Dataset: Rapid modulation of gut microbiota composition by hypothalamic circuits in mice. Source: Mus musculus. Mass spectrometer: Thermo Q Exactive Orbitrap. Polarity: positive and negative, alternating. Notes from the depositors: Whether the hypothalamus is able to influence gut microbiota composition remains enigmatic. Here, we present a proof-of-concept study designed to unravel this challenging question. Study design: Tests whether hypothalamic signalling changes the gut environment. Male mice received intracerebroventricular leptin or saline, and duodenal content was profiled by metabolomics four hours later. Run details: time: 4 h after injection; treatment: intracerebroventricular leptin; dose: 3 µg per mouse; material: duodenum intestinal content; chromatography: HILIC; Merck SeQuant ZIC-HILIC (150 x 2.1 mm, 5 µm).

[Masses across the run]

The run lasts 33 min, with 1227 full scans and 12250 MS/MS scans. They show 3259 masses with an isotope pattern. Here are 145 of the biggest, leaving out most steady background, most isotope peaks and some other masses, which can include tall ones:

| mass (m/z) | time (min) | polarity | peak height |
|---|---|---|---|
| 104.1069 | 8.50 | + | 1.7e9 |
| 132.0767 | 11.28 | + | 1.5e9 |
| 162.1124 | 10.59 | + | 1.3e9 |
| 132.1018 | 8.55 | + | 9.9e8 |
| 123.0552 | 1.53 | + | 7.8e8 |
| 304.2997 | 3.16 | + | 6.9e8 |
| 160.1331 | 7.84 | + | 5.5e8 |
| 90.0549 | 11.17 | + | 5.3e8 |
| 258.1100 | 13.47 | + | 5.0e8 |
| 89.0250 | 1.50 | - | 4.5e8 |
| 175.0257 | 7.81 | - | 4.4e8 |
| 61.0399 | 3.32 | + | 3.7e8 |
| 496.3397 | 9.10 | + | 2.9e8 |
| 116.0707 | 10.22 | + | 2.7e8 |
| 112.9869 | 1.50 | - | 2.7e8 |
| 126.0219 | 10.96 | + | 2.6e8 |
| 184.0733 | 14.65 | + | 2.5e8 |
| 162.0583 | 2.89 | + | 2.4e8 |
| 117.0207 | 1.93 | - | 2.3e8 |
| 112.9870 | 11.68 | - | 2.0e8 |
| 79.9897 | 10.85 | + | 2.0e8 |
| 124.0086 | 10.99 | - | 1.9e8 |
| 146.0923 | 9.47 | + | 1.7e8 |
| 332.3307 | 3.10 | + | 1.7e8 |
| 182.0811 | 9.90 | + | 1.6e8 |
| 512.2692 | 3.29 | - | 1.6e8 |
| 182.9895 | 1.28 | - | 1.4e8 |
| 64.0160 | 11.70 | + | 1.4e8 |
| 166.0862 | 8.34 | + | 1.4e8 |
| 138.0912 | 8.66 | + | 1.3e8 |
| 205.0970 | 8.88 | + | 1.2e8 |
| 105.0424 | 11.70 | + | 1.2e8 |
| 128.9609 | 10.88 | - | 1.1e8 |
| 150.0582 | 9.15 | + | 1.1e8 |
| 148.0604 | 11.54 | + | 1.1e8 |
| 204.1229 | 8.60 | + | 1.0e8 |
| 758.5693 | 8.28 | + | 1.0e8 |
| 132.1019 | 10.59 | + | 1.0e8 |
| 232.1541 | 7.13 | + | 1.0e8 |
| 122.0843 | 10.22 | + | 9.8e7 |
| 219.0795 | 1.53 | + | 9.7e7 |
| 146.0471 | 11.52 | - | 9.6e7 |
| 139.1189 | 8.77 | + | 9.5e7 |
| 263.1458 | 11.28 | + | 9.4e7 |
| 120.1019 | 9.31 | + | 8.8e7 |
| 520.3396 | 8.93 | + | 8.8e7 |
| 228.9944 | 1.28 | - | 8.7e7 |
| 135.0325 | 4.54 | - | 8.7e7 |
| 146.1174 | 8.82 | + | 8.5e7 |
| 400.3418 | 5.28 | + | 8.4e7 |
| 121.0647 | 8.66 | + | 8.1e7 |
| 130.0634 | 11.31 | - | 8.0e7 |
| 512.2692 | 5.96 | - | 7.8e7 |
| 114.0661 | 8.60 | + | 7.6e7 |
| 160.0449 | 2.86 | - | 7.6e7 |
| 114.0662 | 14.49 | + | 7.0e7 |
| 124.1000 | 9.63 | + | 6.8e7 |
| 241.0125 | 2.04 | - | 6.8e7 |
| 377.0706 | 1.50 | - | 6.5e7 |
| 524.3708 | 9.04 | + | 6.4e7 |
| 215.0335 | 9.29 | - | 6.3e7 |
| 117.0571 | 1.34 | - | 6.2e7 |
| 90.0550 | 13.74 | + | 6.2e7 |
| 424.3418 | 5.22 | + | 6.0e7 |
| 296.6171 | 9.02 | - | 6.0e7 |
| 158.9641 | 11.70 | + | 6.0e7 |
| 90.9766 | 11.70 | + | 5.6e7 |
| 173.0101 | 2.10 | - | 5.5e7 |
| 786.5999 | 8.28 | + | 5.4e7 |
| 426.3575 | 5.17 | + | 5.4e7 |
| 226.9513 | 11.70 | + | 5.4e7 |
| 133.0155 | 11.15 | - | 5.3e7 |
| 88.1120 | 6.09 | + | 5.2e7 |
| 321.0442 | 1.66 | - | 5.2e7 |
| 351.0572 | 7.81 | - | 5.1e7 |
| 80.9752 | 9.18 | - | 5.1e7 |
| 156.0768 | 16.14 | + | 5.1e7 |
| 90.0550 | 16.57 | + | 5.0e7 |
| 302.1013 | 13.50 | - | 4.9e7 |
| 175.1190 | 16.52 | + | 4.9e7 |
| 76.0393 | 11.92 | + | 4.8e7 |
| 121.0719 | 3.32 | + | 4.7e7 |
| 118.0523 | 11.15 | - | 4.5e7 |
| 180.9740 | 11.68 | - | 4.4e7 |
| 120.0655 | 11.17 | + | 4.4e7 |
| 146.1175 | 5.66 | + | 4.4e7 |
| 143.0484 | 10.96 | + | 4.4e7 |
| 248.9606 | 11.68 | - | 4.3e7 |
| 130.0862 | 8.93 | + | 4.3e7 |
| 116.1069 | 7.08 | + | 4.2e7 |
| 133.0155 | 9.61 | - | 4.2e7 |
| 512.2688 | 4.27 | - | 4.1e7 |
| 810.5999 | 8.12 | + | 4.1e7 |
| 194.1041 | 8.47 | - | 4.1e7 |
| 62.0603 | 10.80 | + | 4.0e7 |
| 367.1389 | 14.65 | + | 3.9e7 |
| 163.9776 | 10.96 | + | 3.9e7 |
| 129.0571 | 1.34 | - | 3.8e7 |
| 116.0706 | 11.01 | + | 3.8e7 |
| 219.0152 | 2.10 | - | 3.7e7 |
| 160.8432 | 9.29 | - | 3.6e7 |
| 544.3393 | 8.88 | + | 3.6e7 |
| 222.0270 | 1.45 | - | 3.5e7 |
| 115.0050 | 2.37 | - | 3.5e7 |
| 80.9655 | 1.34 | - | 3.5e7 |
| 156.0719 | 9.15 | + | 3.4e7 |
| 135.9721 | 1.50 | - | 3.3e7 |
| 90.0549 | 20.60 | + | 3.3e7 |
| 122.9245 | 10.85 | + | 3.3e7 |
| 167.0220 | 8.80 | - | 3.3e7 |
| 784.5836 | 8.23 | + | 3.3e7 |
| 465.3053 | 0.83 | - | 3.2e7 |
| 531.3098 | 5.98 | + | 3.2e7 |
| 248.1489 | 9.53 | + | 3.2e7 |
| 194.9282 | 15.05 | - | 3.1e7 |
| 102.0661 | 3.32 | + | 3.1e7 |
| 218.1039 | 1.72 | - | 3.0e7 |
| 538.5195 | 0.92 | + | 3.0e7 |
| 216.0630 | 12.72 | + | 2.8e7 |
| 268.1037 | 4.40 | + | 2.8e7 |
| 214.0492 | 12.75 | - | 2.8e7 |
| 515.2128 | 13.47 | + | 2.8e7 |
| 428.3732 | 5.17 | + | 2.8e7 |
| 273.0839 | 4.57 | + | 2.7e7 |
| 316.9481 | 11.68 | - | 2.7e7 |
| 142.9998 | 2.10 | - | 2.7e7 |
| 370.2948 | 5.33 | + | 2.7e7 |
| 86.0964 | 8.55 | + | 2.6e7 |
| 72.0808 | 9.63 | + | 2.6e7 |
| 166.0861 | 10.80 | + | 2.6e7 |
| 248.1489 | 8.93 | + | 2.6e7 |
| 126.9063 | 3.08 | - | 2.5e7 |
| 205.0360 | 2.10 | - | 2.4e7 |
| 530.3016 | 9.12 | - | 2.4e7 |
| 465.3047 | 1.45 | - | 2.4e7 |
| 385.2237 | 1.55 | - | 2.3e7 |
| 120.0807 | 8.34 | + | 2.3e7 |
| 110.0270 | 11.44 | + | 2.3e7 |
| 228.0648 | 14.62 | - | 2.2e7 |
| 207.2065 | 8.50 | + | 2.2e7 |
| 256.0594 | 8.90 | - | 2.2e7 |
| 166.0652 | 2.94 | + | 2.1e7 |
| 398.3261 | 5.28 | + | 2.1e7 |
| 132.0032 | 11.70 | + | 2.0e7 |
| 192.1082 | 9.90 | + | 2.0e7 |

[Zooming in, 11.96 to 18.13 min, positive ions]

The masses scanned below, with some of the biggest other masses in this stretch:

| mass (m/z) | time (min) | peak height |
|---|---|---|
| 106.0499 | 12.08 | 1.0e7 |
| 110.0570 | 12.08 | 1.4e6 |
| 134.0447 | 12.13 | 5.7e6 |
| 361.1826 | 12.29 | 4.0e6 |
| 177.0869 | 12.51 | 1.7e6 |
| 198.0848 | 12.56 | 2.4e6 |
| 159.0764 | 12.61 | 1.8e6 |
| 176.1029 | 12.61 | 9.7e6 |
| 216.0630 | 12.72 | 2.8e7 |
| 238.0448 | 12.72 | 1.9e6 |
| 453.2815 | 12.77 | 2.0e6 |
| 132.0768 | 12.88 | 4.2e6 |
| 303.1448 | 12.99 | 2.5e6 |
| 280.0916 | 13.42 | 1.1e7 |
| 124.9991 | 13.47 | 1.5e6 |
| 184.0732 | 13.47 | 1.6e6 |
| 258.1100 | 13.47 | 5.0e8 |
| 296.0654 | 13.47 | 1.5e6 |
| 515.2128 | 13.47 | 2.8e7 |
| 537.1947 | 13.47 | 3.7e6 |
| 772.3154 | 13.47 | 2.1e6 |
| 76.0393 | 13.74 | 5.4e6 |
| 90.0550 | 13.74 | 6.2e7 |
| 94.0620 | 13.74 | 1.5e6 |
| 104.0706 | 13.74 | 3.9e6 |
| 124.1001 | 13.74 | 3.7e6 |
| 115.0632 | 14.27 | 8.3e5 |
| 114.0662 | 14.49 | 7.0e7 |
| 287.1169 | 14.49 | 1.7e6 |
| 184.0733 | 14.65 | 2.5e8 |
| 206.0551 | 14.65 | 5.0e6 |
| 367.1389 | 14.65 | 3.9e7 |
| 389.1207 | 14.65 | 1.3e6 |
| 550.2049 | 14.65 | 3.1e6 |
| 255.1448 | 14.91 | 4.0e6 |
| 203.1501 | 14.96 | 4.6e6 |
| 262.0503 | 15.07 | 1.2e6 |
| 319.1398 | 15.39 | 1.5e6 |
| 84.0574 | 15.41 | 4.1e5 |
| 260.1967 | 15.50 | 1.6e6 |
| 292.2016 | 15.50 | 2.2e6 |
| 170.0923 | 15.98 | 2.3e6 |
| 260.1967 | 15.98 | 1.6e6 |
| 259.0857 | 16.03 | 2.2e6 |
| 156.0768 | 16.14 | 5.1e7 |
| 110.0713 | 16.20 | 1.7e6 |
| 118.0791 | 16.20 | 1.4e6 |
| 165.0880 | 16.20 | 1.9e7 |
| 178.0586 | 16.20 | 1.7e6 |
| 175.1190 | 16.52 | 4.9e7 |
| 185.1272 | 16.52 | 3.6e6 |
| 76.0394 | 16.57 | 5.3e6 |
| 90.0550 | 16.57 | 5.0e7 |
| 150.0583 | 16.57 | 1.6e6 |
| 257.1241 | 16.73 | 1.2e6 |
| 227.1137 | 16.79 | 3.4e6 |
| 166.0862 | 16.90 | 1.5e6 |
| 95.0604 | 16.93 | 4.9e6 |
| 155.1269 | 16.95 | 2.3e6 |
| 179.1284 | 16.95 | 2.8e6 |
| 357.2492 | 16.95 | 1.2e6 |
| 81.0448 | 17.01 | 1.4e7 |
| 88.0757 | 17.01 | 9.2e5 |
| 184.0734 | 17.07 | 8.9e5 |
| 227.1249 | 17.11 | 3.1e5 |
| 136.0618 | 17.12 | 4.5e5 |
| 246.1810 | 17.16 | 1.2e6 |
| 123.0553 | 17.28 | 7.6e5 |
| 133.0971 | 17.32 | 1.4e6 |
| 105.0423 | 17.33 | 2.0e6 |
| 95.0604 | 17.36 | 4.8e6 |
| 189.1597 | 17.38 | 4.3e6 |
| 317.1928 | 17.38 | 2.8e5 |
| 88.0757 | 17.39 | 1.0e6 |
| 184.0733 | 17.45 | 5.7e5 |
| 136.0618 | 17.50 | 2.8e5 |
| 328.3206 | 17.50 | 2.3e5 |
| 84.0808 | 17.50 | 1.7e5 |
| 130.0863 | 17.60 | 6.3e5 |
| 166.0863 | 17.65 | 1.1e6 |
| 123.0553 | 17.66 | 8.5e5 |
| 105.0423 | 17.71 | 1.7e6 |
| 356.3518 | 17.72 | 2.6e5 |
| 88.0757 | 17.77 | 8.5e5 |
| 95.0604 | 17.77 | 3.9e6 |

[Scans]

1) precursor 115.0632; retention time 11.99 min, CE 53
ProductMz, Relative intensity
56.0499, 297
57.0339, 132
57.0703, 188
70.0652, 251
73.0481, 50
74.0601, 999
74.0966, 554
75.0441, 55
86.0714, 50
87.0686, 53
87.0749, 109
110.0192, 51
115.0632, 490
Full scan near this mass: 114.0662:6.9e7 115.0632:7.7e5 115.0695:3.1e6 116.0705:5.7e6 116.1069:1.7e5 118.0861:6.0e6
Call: Small ions: 75.0441 C3H7O2+, 74.0601 C3H8NO+, 70.0652 C4H8N+, 57.0703 C4H9+, 57.0339 C3H5O+, 56.0499 C3H6N+. Often a marker: 70.0652 (proline immonium); isomers are possible. The spectrum may be mixed.

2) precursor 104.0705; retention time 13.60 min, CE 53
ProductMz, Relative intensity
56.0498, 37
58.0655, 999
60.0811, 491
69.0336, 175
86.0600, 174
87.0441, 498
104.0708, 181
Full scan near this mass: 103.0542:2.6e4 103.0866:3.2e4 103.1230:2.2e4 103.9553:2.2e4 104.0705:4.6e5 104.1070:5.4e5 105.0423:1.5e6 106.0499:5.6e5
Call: C4H10NO2+; most likely C4H9NO2 as [M+H]+. No structure assigned. The spectrum may be mixed.
Peak formulas, by exact mass:
- 58.0655 C3H8N+
- 60.0811 C3H10N+
- 69.0336 C4H5O+
- 86.0600 C4H8NO+
- 87.0441 C4H7O2+
- 104.0708 precursor

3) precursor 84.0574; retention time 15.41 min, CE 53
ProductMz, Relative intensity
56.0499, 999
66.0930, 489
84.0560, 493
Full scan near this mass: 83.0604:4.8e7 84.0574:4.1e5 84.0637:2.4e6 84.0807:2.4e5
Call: C3H6N3+; most likely C3H5N3 as [M+H]+. No structure assigned. The spectrum may be mixed.

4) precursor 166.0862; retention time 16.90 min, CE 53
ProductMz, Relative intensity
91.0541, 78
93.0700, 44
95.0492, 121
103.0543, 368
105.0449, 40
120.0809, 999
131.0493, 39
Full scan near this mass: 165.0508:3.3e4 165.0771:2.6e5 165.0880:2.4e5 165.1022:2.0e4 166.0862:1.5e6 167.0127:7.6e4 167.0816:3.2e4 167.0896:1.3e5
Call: C9H11NO2, seen as [M+H]+. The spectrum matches Phenylalanine, NC(Cc1ccccc1)C(=O)O (MSI level 2). Belongs to Carboxylic acids and derivatives.
Peak formulas, by exact mass:
- 91.0541 C7H7+ benzyl/tropylium
- 93.0700 C7H9+
- 95.0492 C6H7O+
- 103.0543 C8H7+
- 120.0809 C8H10N+ phenylalanine immonium

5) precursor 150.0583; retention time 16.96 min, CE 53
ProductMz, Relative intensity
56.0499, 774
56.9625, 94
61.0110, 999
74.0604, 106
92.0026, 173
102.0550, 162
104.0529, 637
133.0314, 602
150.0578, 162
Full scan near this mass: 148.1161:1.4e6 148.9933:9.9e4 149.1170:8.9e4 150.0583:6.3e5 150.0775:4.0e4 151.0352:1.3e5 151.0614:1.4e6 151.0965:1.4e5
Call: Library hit: Methionine; C5H11NO2S; [M+H]+; CSCCC(N)C(=O)O. Compound class: Organic acids and derivatives / Carboxylic acids and derivatives.
Peak formulas, by exact mass:
- 56.0499 C3H6N+
- 61.0110 C2H5S+
- 102.0550 C4H8NO2+
- 104.0529 C4H10NS+
- 133.0314 C5H9O2S+
- 150.0578 precursor

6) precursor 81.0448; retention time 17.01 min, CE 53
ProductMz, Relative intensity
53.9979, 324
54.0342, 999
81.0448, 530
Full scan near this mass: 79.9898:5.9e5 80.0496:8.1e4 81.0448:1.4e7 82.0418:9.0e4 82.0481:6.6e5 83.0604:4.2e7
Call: Composition C4H5N2+; not identified further.
Structure candidates for C4H4N2 [M+H]+, most likely first:
- Pyrimidine, c1cncnc1 (0.14)
- Pyrazine, c1cnccn1 (0.08)
- none of these (0.78)
Peak formulas, by exact mass:
- 54.0342 C3H4N+
- 81.0448 precursor

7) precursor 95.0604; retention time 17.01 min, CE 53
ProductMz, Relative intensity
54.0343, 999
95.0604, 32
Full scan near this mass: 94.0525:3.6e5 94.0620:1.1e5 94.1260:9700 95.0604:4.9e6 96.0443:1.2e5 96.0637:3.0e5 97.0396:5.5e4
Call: Composition C5H7N2+; not identified further.
Peak formulas, by exact mass:
- 54.0343 C3H4N+
- 95.0604 precursor

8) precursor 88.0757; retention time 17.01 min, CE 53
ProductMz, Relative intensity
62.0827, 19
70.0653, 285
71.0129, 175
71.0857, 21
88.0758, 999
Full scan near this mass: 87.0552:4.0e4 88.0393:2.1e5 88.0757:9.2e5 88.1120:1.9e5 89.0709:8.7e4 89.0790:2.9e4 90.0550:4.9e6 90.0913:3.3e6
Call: C4H10NO+; most likely C4H9NO as [M+H]+. No structure assigned.
Structure candidates for C4H9NO [M+H]+, most likely first:
- 2-(1-Aziridinyl)ethanol, OCCN1CC1 (0.32)
- pyrrolidin-3-ol, OC1CCNC1 (0.06)
- 3-aminobutan-2-one, CC(=O)C(C)N (0.05)
- none of these (0.57)
Peak formulas, by exact mass:
- 70.0653 C4H8N+
- 88.0758 precursor

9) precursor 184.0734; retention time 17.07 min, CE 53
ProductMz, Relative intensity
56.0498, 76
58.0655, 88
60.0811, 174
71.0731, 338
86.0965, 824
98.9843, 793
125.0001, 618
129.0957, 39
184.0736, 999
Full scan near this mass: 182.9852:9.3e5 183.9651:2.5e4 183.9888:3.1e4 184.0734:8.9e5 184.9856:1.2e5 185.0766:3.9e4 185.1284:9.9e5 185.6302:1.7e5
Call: Composition C5H15NO4P+; not identified further.
Peak formulas, by exact mass:
- 56.0498 C3H6N+
- 58.0655 C3H8N+
- 60.0811 C3H10N+
- 86.0965 C5H12N+
- 98.9843 H4O4P+
- 125.0001 C2H6O4P+
- 184.0736 precursor

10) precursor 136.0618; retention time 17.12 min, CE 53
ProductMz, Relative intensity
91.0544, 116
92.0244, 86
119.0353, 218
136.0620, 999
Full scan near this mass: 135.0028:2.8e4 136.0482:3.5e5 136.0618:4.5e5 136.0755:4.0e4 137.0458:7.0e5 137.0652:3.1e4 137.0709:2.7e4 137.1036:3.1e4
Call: Composition C5H6N5+; not identified further.
Peak formulas, by exact mass:
- 92.0244 C4H2N3+
- 119.0353 C5H3N4+
- 136.0620 precursor

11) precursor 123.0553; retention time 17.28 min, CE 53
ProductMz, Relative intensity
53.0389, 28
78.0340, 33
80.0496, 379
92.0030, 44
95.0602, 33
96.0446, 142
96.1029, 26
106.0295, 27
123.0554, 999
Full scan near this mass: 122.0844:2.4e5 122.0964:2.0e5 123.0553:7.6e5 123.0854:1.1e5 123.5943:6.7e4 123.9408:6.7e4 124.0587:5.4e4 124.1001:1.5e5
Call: [M+H]+ of Nicotinamide (C6H6N2O); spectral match. c1ncccc1C(N)=O. Class: Pyridines and derivatives.
Peak formulas, by exact mass:
- 53.0389 C4H5+
- 78.0340 C5H4N+
- 80.0496 C5H6N+
- 96.0446 C5H6NO+
- 106.0295 C6H4NO+
- 123.0554 precursor

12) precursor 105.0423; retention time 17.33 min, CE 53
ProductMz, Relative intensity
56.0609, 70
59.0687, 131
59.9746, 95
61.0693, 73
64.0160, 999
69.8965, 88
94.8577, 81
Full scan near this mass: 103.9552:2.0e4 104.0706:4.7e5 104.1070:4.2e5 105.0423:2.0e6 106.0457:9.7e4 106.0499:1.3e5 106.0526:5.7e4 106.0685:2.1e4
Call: Composition C4H6N2Na+; not identified further. This ion alone may not settle the call.
Peak formulas, by exact mass:
- 64.0160 C2H3NNa+

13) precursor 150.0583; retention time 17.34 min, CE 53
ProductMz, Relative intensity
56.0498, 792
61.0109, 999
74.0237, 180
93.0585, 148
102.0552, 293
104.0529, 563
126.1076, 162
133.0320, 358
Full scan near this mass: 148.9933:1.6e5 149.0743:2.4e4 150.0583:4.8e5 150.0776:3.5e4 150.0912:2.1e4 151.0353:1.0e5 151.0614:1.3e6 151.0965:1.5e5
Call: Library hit: Methionine; C5H11NO2S; [M+H]+; CSCCC(N)C(=O)O. (Organic acids and derivatives > Carboxylic acids and derivatives).
Peak formulas, by exact mass:
- 56.0498 C3H6N+
- 61.0109 C2H5S+
- 102.0552 C4H8NO2+
- 104.0529 C4H10NS+
- 133.0320 C5H9O2S+

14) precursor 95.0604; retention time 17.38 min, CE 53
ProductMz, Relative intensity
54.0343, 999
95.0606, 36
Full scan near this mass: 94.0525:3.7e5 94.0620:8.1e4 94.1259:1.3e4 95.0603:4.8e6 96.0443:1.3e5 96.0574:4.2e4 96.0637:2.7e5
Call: Composition C5H7N2+; not identified further.
Peak formulas, by exact mass:
- 54.0343 C3H4N+
- 95.0606 precursor

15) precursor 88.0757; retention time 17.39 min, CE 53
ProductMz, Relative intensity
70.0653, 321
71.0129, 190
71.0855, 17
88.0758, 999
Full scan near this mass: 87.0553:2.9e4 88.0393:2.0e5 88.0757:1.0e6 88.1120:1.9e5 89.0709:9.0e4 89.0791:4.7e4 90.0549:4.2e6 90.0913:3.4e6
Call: C4H10NO+; most likely C4H9NO as [M+H]+. No structure assigned.
Structure candidates for C4H9NO [M+H]+, most likely first:
- 2-(1-Aziridinyl)ethanol, OCCN1CC1 (0.32)
- pyrrolidin-3-ol, OC1CCNC1 (0.06)
- 3-aminobutan-2-one, CC(=O)C(C)N (0.05)
- none of these (0.57)
Peak formulas, by exact mass:
- 70.0653 C4H8N+
- 88.0758 precursor

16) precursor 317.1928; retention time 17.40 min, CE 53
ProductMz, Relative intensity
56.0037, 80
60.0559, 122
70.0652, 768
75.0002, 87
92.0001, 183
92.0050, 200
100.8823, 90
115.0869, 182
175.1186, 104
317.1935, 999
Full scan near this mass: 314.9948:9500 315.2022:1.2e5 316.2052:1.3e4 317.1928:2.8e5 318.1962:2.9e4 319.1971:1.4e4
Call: C12H25N6O4+; most likely C12H24N6O4 as [M+H]+. No structure assigned. This scan alone may not settle the call.
Structure candidates for C12H24N6O4 [M+H]+, most likely first:
- alanylalanylarginine, CC(N)C(=O)NC(C)C(=O)NC(CCCN=C(N)N)C(=O)O (0.35)
- none of these (0.65)
Peak formulas, by exact mass:
- 70.0652 C4H8N+
- 92.0001 C4N2O+•
- 115.0869 C5H11N2O+
- 175.1186 C6H15N4O2+
- 317.1935 precursor

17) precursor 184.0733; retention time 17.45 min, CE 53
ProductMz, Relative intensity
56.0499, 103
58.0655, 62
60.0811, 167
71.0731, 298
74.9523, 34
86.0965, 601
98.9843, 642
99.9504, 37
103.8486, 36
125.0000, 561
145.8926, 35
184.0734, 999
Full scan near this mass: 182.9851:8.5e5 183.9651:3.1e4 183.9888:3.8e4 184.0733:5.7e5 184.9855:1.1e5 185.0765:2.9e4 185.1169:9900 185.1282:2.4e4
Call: Composition C5H15NO4P+; not identified further.
Peak formulas, by exact mass:
- 56.0499 C3H6N+
- 58.0655 C3H8N+
- 60.0811 C3H10N+
- 86.0965 C5H12N+
- 98.9843 H4O4P+
- 125.0000 C2H6O4P+
- 184.0734 precursor

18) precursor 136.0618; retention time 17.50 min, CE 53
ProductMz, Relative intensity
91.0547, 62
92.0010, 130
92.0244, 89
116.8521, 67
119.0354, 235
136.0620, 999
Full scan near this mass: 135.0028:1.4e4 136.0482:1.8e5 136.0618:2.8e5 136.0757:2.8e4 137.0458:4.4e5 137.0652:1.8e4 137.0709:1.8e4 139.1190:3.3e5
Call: Composition C5H6N5+; not identified further. Class: Imidazopyrimidines. Possibly formed in the source.
Peak formulas, by exact mass:
- 92.0244 C4H2N3+
- 119.0354 C5H3N4+
- 136.0620 precursor

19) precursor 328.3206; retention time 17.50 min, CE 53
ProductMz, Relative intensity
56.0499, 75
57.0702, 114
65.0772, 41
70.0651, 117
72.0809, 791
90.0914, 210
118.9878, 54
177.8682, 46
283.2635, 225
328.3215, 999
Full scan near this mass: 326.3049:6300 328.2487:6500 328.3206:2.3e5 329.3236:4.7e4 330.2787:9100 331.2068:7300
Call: C20H42NO2+; most likely C20H41NO2 as [M+H]+. No structure assigned. Class: Fatty Acyls.
Structure candidates for C20H41NO2 [M+H]+, most likely first:
- 2-(dimethylamino)ethyl hexadecanoate, CCCCCCCCCCCCCCCC(=O)OCCN(C)C (0.16)
- 1-(dimethylamino)ethyl hexadecanoate, CCCCCCCCCCCCCCCC(=O)OC(C)N(C)C (0.09)
- none of these (0.75)
Peak formulas, by exact mass:
- 56.0499 C3H6N+
- 57.0702 C4H9+
- 70.0651 C4H8N+
- 72.0809 C4H10N+
- 90.0914 C4H12NO+
- 283.2635 C18H35O2+
- 328.3215 precursor

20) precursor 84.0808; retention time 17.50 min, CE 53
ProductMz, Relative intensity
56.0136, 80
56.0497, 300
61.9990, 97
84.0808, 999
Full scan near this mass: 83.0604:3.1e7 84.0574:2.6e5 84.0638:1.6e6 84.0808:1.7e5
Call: Composition C5H10N+; not identified further. Possibly formed in the source.
Peak formulas, by exact mass:
- 56.0497 C3H6N+
- 84.0808 precursor

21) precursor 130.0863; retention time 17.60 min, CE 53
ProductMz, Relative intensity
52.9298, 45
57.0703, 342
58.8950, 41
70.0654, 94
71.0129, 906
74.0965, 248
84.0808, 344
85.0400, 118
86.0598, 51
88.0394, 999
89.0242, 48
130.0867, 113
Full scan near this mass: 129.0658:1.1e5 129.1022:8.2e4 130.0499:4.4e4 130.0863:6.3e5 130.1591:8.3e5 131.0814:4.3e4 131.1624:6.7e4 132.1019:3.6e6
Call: C6H12NO2+; most likely C6H11NO2 as [M+H]+. No structure assigned.
Structure candidates for C6H11NO2 [M+H]+, most likely first:
- CC(C)NC(=O)C=CO (in silico) (0.09)
- 3-propoxyprop-2-enamide, CCCOC=CC(N)=O (0.03)
- 3-hydroxy-N-propylprop-2-enamide, CCCNC(=O)C=CO (0.03)
- none of these (0.85)
Peak formulas, by exact mass:
- 57.0703 C4H9+
- 70.0654 C4H8N+
- 71.0129 C3H3O2+
- 74.0965 C4H12N+
- 84.0808 C5H10N+
- 86.0598 C4H8NO+
- 88.0394 C3H6NO2+
- 130.0867 precursor

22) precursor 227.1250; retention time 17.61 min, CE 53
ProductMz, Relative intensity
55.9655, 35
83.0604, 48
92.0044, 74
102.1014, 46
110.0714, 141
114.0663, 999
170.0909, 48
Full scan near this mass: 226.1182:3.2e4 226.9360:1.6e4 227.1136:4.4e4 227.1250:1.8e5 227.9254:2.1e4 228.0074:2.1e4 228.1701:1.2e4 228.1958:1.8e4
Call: Composition C8H15N6O2+; not identified further.
Peak formulas, by exact mass:
- 83.0604 C4H7N2+
- 110.0714 C5H8N3+
- 114.0663 C4H8N3O+

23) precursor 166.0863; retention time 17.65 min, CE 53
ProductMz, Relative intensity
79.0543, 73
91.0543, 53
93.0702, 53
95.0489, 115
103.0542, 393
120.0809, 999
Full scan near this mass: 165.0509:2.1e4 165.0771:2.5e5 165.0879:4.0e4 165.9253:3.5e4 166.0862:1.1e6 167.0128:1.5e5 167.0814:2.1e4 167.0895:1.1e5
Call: Phenylalanine, C9H11NO2, [M+H]+, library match (level 2). SMILES NC(Cc1ccccc1)C(=O)O. (Carboxylic acids and derivatives).
Peak formulas, by exact mass:
- 79.0543 C6H7+
- 91.0543 C7H7+ benzyl/tropylium
- 93.0702 C7H9+
- 95.0489 C6H7O+
- 103.0542 C8H7+
- 120.0809 C8H10N+ phenylalanine immonium

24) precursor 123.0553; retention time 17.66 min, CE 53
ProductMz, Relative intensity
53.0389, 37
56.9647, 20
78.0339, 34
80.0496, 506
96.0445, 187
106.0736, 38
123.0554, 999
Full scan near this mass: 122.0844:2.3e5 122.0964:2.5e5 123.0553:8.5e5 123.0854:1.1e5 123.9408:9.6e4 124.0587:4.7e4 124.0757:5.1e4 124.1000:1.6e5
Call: C6H6N2O, seen as [M+H]+. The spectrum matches Nicotinamide, NC(=O)c1cccnc1 (MSI level 2).
Peak formulas, by exact mass:
- 53.0389 C4H5+
- 78.0339 C5H4N+
- 80.0496 C5H6N+
- 96.0445 C5H6NO+
- 123.0554 precursor

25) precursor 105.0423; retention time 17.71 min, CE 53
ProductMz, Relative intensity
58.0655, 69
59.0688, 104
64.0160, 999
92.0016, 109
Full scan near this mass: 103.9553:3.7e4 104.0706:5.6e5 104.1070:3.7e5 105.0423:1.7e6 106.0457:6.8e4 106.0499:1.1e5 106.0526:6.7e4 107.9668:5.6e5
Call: Composition C4H6N2Na+; not identified further. This ion alone may not settle the call.
Peak formulas, by exact mass:
- 64.0160 C2H3NNa+

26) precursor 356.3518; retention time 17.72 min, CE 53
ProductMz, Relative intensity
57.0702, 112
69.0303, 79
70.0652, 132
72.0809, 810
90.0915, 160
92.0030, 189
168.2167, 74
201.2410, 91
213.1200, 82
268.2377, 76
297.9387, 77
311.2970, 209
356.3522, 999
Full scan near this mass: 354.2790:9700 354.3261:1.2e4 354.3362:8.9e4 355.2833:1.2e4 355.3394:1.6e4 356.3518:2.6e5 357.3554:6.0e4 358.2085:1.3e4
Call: Tentative composition C22H46NO2+. The call may need more than this one scan.
Structure candidates for C22H45NO2 [M+H]+, most likely first:
- 2-(dimethylamino)ethyl octadecanoate, CCCCCCCCCCCCCCCCCC(=O)OCCN(C)C (0.12)
- none of these (0.88)
Peak formulas, by exact mass:
- 57.0702 C4H9+
- 70.0652 C4H8N+
- 72.0809 C4H10N+
- 90.0915 C4H12NO+
- 356.3522 precursor

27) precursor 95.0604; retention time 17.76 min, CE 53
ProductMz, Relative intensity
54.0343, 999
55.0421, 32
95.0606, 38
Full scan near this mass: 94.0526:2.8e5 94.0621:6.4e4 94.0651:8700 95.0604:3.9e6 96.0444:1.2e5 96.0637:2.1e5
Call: Composition C5H7N2+; not identified further.
Peak formulas, by exact mass:
- 54.0343 C3H4N+
- 95.0606 precursor

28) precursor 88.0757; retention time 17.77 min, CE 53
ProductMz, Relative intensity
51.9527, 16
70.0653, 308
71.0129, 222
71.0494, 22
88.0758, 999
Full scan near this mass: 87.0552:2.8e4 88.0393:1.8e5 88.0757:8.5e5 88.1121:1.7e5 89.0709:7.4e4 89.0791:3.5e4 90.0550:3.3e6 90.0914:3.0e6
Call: C4H10NO+; most likely C4H9NO as [M+H]+. No structure assigned.
Structure candidates for C4H9NO [M+H]+, most likely first:
- 2-(1-Aziridinyl)ethanol, OCCN1CC1 (0.32)
- pyrrolidin-3-ol, OC1CCNC1 (0.06)
- 3-aminobutan-2-one, CC(=O)C(C)N (0.05)
- none of these (0.57)
Peak formulas, by exact mass:
- 70.0653 C4H8N+
- 71.0494 C4H7O+
- 88.0758 precursor

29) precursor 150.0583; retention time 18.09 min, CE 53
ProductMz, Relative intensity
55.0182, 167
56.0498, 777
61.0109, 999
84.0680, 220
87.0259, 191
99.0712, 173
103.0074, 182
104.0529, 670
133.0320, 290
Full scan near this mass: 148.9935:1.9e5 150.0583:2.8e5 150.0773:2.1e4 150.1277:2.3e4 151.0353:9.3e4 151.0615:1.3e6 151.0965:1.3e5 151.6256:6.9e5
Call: [M+H]+ of C5H11NO2S. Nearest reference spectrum Methionine, CSCCC(N)C(=O)O; the fit is partial, so an isomer is as likely. Belongs to Carboxylic acids and derivatives.
Peak formulas, by exact mass:
- 56.0498 C3H6N+
- 61.0109 C2H5S+
- 87.0259 C4H7S+
- 104.0529 C4H10NS+
- 133.0320 C5H9O2S+

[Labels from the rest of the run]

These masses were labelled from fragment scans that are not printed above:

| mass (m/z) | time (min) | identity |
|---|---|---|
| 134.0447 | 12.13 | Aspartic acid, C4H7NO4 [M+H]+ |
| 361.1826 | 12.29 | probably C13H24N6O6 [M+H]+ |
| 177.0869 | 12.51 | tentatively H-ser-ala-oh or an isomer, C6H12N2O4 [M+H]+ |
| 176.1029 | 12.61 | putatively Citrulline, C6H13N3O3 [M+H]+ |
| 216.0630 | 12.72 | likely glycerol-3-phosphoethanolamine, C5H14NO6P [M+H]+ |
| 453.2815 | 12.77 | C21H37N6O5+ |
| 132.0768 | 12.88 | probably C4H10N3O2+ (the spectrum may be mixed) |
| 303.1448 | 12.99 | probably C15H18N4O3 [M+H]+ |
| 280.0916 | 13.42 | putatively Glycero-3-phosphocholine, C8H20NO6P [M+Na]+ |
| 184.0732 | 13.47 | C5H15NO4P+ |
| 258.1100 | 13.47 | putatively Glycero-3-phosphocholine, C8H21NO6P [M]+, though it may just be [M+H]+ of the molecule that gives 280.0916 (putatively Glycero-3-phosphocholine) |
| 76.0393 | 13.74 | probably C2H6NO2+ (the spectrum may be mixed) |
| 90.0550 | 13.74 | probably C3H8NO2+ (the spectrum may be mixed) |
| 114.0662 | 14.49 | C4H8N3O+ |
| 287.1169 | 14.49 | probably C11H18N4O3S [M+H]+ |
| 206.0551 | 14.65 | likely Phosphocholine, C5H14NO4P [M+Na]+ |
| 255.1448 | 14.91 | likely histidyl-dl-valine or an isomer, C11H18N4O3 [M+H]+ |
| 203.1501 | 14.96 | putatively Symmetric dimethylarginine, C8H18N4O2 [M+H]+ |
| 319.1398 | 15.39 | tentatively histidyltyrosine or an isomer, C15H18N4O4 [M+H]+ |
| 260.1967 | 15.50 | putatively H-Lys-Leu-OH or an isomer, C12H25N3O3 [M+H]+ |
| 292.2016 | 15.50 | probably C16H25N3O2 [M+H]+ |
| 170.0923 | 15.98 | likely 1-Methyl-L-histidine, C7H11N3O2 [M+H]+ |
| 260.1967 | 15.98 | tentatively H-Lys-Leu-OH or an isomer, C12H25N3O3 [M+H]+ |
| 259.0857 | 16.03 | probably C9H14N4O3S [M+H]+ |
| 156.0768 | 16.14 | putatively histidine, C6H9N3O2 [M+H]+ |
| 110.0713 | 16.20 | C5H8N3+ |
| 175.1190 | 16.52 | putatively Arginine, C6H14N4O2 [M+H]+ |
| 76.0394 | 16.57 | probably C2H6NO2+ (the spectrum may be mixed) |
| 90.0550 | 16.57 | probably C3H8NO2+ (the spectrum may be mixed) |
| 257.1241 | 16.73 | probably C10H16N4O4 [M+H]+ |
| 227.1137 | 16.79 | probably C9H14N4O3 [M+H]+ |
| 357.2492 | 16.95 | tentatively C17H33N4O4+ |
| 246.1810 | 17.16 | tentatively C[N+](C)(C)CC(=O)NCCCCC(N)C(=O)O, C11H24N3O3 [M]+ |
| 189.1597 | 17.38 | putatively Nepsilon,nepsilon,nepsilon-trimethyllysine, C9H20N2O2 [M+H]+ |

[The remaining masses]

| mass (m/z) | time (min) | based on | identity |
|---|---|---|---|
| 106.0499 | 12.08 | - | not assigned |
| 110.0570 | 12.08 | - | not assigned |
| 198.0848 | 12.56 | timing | probably [M+Na]+ of the molecule that gives 176.1029 (putatively Citrulline) |
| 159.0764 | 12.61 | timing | probably [M+H-NH3]+ of the molecule that gives 176.1029 (putatively Citrulline) |
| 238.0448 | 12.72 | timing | probably [M+Na]+ of the molecule that gives 216.0630 (likely glycerol-3-phosphoethanolamine) |
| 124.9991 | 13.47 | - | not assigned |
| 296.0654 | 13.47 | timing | probably [M+K]+ of the molecule that gives 280.0916 (putatively Glycero-3-phosphocholine) |
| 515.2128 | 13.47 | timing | probably [2M+H]+ of the molecule that gives 280.0916 (putatively Glycero-3-phosphocholine) |
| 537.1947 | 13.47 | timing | probably [2M+Na]+ of the molecule that gives 280.0916 (putatively Glycero-3-phosphocholine) |
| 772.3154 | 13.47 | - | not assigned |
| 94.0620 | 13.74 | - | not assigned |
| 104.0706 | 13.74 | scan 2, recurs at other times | probably C4H9NO2 [M+H]+ (the spectrum may be mixed) (perhaps background, or a peak's tail) |
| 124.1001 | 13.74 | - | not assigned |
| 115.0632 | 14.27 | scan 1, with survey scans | probably an isotope peak of 114.0662 |
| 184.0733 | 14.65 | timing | probably [M+H]+ of the molecule that gives 206.0551 (likely Phosphocholine) |
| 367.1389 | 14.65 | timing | probably [2M+H]+ of the molecule that gives 206.0551 (likely Phosphocholine) |
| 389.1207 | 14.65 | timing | probably [2M+Na]+ of the molecule that gives 206.0551 (likely Phosphocholine) |
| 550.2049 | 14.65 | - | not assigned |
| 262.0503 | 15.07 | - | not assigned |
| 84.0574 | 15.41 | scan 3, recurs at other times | probably C3H5N3 [M+H]+ (the spectrum may be mixed) (perhaps background, or a peak's tail) |
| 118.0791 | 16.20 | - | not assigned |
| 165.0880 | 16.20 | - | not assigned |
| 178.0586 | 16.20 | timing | probably [M+Na]+ of the molecule that gives 156.0768 (putatively histidine) |
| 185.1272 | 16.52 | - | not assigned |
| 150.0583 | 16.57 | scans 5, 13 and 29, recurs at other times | putatively Methionine, C5H11NO2S [M+H]+ (perhaps background, or a peak's tail) |
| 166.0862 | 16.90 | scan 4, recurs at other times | putatively Phenylalanine, C9H11NO2 [M+H]+ (perhaps background, or a peak's tail) |
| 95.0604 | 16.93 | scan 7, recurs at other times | C5H7N2+ (perhaps background, or a peak's tail) |
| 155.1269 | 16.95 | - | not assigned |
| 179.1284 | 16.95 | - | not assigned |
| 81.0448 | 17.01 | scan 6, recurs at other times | C4H5N2+ (perhaps background, or a peak's tail) |
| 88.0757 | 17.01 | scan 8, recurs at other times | probably C4H9NO [M+H]+ (perhaps background, or a peak's tail) |
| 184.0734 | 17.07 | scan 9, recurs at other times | C5H15NO4P+ (perhaps background, or a peak's tail) |
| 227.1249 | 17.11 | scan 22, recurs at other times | C8H15N6O2+ (perhaps background, or a peak's tail) |
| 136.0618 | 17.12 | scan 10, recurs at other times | C5H6N5+ (perhaps background, or a peak's tail) |
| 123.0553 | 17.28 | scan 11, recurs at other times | putatively Nicotinamide, C6H6N2O [M+H]+ (perhaps background, or a peak's tail) |
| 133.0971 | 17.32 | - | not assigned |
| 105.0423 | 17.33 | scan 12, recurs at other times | probably C4H6N2Na+ (perhaps background, or a peak's tail) |
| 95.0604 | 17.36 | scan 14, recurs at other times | C5H7N2+ (perhaps background, or a peak's tail) |
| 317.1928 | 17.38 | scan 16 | probably C12H24N6O4 [M+H]+ |
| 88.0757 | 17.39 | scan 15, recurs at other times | probably C4H9NO [M+H]+ (perhaps background, or a peak's tail) |
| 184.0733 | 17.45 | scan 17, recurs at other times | C5H15NO4P+ (perhaps background, or a peak's tail) |
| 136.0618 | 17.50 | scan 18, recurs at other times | C5H6N5+ (perhaps background, or a peak's tail) |
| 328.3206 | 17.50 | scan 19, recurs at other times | probably C20H41NO2 [M+H]+ (perhaps background, or a peak's tail) |
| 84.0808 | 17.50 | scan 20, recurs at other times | C5H10N+ (perhaps background, or a peak's tail) |
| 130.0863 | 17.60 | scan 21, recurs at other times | probably C6H11NO2 [M+H]+ (perhaps background, or a peak's tail) |
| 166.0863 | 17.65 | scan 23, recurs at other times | putatively Phenylalanine, C9H11NO2 [M+H]+ (perhaps background, or a peak's tail) |
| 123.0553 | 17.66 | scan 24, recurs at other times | putatively Nicotinamide, C6H6N2O [M+H]+ (perhaps background, or a peak's tail) |
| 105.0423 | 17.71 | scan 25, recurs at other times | probably C4H6N2Na+ (perhaps background, or a peak's tail) |
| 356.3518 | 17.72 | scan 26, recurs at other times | tentatively C22H46NO2+ (perhaps background, or a peak's tail) |
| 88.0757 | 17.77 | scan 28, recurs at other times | probably C4H9NO [M+H]+ (perhaps background, or a peak's tail) |
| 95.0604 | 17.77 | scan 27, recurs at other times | C5H7N2+ (perhaps background, or a peak's tail) |

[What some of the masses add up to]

- At 12.61 min, 3 masses probably come from one molecule, putatively Citrulline (C6H13N3O3): 176.1029 [M+H]+, 198.0848 [M+Na]+ and 159.0764 [M+H-NH3]+.
- At 12.72 min, 2 masses probably come from one molecule, likely glycerol-3-phosphoethanolamine (C5H14NO6P): 216.0630 [M+H]+ and 238.0448 [M+Na]+.
- At 13.42 min, 4 masses probably come from one molecule, putatively Glycero-3-phosphocholine (C8H20NO6P): 280.0916 [M+Na]+, 296.0654 [M+K]+, 515.2128 [2M+H]+ and 537.1947 [2M+Na]+.
- At 14.65 min, 4 masses probably come from one molecule, likely Phosphocholine (C5H14NO4P): 206.0551 [M+Na]+, 184.0733 [M+H]+, 367.1389 [2M+H]+ and 389.1207 [2M+Na]+.
- At 16.14 min, 2 masses probably come from one molecule, putatively histidine (C6H9N3O2): 156.0768 [M+H]+ and 178.0586 [M+Na]+.